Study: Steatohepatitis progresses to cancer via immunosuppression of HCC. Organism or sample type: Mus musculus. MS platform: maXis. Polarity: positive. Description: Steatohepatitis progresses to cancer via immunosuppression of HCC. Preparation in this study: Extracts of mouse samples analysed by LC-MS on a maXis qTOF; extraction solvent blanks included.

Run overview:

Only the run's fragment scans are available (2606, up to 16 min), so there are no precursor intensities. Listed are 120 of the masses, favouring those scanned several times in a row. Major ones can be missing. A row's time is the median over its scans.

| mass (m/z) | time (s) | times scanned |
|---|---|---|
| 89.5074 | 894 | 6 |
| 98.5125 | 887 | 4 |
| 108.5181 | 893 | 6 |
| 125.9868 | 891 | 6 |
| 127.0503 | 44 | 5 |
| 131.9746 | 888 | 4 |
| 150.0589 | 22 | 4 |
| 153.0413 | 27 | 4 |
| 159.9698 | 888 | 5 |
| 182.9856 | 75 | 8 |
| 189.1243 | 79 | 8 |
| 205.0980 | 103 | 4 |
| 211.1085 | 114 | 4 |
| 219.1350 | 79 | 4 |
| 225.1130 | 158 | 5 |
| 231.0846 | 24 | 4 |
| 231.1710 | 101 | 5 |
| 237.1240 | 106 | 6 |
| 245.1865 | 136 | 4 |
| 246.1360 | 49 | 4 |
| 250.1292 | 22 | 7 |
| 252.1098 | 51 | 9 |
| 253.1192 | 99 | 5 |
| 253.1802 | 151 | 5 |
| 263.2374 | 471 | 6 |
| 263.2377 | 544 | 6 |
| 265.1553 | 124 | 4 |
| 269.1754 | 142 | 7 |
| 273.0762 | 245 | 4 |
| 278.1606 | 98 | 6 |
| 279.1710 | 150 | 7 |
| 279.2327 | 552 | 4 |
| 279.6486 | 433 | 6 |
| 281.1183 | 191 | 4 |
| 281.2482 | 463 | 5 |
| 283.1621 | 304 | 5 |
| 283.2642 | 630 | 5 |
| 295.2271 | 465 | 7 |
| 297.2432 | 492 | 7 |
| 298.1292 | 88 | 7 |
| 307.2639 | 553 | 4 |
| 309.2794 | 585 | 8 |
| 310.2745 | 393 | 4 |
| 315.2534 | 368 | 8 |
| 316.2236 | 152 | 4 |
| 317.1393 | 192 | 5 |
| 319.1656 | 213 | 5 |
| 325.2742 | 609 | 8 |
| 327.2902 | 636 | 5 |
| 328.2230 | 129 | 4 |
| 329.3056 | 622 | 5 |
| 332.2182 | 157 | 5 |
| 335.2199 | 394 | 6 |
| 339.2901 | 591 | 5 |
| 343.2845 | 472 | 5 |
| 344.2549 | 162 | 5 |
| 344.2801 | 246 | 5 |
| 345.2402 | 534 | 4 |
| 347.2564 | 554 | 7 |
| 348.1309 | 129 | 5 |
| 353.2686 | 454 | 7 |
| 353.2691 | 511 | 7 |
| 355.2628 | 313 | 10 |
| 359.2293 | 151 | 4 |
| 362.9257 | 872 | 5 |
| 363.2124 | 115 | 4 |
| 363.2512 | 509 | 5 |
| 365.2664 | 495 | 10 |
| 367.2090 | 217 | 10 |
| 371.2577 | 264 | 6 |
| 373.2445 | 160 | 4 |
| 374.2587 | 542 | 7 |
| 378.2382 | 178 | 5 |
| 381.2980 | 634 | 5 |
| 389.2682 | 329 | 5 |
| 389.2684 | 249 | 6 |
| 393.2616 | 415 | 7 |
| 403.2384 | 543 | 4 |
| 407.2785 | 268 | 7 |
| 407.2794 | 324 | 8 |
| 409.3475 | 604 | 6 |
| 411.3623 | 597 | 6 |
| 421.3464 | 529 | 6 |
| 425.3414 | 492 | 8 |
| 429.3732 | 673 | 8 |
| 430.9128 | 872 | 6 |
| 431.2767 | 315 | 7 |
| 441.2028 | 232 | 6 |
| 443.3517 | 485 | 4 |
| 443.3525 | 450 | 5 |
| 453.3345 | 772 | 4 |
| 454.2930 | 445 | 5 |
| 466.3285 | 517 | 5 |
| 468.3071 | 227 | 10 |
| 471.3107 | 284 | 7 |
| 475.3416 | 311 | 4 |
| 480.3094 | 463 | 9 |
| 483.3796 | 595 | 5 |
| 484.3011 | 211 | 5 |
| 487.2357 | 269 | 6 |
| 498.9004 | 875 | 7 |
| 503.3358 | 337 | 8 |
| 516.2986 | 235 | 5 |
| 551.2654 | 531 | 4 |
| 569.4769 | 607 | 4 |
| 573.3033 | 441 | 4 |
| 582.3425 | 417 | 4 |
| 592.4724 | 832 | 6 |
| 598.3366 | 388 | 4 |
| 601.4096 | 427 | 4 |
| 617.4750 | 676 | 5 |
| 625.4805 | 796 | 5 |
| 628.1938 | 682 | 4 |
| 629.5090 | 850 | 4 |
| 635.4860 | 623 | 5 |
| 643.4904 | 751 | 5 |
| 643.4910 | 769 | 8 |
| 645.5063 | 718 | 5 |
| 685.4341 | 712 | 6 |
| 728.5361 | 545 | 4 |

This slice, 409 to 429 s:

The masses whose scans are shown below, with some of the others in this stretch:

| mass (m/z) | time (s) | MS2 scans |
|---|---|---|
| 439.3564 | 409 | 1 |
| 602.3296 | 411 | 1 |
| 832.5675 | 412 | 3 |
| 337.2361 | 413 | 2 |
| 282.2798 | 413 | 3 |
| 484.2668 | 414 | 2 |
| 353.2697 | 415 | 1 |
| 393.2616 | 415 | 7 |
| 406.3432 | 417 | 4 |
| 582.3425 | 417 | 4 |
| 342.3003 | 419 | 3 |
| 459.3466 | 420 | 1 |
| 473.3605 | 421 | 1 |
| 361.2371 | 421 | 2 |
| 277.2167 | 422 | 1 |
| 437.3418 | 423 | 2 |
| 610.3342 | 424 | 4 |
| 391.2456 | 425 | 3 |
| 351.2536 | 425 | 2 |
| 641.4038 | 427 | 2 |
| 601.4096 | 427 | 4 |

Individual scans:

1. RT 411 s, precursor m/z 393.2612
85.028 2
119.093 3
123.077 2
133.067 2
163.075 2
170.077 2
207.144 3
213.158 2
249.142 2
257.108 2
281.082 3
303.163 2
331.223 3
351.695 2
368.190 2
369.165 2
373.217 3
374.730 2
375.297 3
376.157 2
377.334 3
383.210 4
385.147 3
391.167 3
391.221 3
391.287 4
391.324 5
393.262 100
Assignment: Best ion formula, uncertain: C21H38NaO5+. A better scan would help confirm this.

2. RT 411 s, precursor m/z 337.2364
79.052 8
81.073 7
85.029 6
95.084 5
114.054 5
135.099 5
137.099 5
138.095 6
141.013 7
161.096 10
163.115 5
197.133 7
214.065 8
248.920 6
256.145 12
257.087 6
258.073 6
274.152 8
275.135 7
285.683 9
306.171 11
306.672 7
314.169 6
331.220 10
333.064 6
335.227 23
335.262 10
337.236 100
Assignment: Best ion formula, uncertain: C20H33O4+. The call may need more than this one scan.

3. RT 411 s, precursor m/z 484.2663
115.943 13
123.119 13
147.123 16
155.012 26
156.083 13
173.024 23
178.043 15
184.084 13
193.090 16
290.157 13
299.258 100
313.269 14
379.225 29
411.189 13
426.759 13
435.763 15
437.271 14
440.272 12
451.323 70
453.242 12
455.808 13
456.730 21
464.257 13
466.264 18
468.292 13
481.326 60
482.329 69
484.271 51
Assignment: The ion is C21H43NO9P+. A better scan would help confirm this.

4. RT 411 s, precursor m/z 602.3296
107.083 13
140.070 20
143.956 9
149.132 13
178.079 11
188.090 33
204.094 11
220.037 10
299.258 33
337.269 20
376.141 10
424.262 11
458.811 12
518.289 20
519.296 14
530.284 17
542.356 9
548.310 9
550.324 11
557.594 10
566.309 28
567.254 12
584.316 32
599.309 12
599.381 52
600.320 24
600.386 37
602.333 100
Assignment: Mass differences fit 2 H2O to 566.309.

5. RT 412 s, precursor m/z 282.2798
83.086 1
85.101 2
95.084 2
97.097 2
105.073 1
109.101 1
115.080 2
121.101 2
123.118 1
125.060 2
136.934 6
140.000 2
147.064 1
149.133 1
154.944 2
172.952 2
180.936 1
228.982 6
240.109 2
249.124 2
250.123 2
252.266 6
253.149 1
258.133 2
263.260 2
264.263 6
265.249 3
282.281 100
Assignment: Best ion formula, uncertain: C18H36NO+.

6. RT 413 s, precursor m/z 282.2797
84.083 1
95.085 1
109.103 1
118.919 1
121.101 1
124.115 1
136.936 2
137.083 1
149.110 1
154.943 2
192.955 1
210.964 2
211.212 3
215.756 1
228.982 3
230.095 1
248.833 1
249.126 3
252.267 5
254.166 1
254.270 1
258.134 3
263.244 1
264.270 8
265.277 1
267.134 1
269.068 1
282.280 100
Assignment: Ion C18H36NO+, likely [M+H]+ of C18H35NO; structure open.

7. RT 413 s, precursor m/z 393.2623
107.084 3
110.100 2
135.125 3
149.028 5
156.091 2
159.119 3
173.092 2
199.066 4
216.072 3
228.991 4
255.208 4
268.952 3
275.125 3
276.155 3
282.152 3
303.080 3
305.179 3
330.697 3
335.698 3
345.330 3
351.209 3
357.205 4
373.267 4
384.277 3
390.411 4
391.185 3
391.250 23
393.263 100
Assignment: Best ion formula, uncertain: C21H38NaO5+. A better scan would help confirm this.

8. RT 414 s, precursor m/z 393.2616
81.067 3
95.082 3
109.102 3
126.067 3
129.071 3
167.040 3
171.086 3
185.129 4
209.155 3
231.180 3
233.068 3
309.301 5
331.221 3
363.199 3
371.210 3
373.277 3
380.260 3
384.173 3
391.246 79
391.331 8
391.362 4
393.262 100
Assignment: Best ion formula, uncertain: C21H38NaO5+. A better scan would help confirm this.

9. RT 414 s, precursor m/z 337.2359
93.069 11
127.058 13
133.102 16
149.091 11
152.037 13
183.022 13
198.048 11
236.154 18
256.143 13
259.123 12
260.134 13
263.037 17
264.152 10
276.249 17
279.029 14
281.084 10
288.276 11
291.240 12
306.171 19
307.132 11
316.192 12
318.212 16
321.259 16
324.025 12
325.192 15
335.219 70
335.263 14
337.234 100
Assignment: By mass alone: 133.102 C10H13+.

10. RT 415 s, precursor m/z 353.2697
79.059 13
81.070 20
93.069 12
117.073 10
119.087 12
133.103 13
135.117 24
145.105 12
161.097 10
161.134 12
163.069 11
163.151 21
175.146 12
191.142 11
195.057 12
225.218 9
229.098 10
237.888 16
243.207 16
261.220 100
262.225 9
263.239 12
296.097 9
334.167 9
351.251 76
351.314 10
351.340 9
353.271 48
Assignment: Best ion formula, uncertain: C21H37O4+.
Annotated peaks: 353.271: C21H37O4+ precursor; 263.239: C18H31O+ (C3H6O3 lost); 261.220: C18H29O+ (C3H8O3 lost); 191.142: C13H19O+; 161.134: C12H17+; 161.097: C11H13O+; 135.117: C10H15+; 133.103: C10H13+; 119.087: C9H11+; 93.069: C7H9+; 81.070: C6H9+

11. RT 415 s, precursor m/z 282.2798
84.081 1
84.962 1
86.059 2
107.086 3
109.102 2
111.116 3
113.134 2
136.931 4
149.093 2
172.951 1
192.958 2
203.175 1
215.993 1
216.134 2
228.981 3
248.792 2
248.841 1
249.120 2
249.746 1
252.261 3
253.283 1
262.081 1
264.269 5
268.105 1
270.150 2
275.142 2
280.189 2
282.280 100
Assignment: The ion is C18H36NO+.

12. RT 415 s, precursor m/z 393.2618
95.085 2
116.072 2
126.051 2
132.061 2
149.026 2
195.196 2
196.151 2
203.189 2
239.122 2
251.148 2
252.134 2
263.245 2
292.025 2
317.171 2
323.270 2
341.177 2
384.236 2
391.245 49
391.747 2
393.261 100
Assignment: Best ion formula, uncertain: C21H38NaO5+. A better scan would help confirm this.

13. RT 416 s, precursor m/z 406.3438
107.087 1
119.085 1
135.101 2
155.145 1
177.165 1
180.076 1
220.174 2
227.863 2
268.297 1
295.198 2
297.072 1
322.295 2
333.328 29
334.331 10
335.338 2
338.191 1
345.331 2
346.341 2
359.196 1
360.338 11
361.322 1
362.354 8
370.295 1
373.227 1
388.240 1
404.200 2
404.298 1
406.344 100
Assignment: Ion C24H44N3O2+, likely [M+H]+ of C24H43N3O2; structure open. A better scan would help confirm this.
Annotated peaks: 406.344: C24H44N3O2+ precursor; 362.354: C23H44N3+ (CO2 lost); 361.322: C23H41N2O+ (CH3NO lost); 360.338: C23H42N3+ (CH2O2 lost); 333.328: C22H41N2+ (C2H3NO2 lost); 180.076: C8H10N3O2+; 119.085: C9H11+

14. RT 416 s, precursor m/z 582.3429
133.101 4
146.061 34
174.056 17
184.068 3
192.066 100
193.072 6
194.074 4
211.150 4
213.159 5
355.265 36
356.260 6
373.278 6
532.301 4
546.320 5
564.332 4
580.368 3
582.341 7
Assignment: Ion C34H48NO7+, likely [M+H]+ of C34H47NO7; structure open. A better scan would help confirm this.
Ranked candidates for C34H47NO7 [M+H]+: CC(CCC(=O)O)C1CCC2C3C(O)CC4CC(OC(=O)CC5C(=O)Nc6ccccc65)CCC4(C)C3CC(O)C12C (in silico): 0.13; other: 0.87
Annotated peaks: 582.341: C34H48NO7+ precursor; 564.332: C34H46NO6+ (H2O lost); 546.320: C34H44NO5+ (2 H2O lost); 356.260: C23H34NO2+; 355.265: C24H35O2+; 192.066: C10H10NO3+; 174.056: C10H8NO2+; 146.061: C9H8NO+; 133.101: C10H13+

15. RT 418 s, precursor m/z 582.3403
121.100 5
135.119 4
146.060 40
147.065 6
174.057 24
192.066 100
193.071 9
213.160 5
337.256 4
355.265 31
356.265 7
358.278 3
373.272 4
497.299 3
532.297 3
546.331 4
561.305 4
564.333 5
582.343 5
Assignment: Best ion formula, uncertain: C34H48NO7+. A better scan would help confirm this.
Ranked candidates for C34H47NO7 [M+H]+: CC(CCC(=O)O)C1CCC2C3C(O)CC4CC(OC(=O)CC5C(=O)Nc6ccccc65)CCC4(C)C3CC(O)C12C (in silico): 0.10; other: 0.90
Annotated peaks: 582.343: C34H48NO7+ precursor; 564.333: C34H46NO6+ (H2O lost); 355.265: C24H35O2+; 192.066: C10H10NO3+; 146.060: C9H8NO+; 121.100: C9H13+

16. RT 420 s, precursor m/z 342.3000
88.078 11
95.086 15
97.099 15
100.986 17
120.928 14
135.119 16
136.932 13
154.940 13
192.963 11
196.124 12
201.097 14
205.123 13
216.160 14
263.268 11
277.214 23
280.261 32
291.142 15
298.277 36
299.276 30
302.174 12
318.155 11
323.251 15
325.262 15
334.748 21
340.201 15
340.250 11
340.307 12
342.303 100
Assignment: Best ion formula, uncertain: C20H40NO3+. Much of the strong signal is not assigned to this ion.

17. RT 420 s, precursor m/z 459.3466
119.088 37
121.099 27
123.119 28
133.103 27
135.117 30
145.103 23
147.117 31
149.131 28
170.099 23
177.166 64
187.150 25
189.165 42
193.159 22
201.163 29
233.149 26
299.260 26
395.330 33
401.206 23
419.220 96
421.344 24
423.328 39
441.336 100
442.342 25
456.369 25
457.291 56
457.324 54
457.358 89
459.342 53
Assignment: Mass differences fit H2O to 441.336, 2 H2O to 423.328, CH2O2 + H2O to 395.330.

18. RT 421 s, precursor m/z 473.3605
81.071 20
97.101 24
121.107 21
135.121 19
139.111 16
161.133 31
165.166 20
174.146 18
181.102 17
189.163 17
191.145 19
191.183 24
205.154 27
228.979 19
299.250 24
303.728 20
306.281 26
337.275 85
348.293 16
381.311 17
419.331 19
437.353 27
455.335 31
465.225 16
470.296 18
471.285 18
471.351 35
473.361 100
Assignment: Best ion formula, uncertain: C30H49O4+. A better scan would help confirm this. Much of the strong signal is not assigned to this ion.

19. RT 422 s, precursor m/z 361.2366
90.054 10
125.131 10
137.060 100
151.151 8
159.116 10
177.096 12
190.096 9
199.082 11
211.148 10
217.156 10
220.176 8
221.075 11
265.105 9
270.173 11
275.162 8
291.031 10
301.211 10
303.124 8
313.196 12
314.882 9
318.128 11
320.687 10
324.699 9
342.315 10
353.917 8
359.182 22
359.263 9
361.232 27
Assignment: Ion C22H33O4+, likely [M+H]+ of C22H32O4; structure open. A better scan would help confirm this.
Annotated peaks: 211.148: C16H19+; 159.116: C12H15+; 137.060: C8H9O2+; 125.131: C9H17+

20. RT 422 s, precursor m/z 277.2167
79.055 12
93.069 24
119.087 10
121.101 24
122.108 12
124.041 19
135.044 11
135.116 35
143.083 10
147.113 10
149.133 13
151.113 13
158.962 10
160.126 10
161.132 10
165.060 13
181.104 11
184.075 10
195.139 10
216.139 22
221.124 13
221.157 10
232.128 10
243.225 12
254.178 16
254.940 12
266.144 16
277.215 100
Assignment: The ion is C18H29O2+.

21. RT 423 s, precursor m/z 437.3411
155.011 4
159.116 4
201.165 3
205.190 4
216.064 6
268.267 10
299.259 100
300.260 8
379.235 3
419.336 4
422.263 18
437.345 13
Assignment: Best ion formula, uncertain: C30H45O2+. Another ion of the same compound would help confirm this. Much of the strong signal is not assigned to this ion.

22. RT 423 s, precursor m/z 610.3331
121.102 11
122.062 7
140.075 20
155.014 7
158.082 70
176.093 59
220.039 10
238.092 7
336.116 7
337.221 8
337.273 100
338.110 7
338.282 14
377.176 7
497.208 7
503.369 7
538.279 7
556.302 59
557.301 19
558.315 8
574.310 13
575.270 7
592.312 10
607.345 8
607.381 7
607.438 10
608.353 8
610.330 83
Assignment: Mass differences fit 2 H2O to 574.310, 3 H2O to 556.302. By mass alone: 121.102 C9H13+.

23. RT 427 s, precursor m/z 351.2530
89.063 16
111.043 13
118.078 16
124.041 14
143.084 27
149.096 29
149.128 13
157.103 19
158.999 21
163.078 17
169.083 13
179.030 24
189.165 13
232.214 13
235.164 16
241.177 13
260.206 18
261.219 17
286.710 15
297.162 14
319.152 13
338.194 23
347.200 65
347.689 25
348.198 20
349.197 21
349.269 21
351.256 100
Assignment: Best ion formula, uncertain: C21H35O4+. A better scan would help confirm this. Much of the strong signal is not assigned to this ion.

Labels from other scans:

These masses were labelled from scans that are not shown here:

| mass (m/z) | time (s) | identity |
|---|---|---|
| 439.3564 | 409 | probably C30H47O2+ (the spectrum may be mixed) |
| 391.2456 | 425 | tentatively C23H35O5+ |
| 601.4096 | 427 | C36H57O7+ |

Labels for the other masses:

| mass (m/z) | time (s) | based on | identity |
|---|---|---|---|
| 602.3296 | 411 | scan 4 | not assigned |
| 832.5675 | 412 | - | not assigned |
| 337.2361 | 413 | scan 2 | tentatively C20H33O4+ |
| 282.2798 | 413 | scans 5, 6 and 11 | probably C18H35NO [M+H]+ |
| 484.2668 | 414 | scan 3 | probably C21H43NO9P+ |
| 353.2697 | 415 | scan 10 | tentatively C21H37O4+ |
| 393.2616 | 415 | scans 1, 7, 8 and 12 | tentatively C21H38NaO5+ |
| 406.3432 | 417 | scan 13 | probably C24H43N3O2 [M+H]+ |
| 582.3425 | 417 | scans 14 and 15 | probably C34H47NO7 [M+H]+ |
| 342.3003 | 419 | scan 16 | tentatively C20H40NO3+ (the spectrum may be mixed) |
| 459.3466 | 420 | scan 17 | not assigned |
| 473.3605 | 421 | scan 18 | tentatively C30H49O4+ (the spectrum may be mixed) |
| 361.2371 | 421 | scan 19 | probably C22H32O4 [M+H]+ |
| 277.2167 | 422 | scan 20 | probably C18H29O2+ |
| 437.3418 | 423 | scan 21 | tentatively C30H45O2+ (the spectrum may be mixed) |
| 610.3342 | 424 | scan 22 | not assigned |
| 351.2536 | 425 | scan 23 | tentatively C21H35O4+ (the spectrum may be mixed) |
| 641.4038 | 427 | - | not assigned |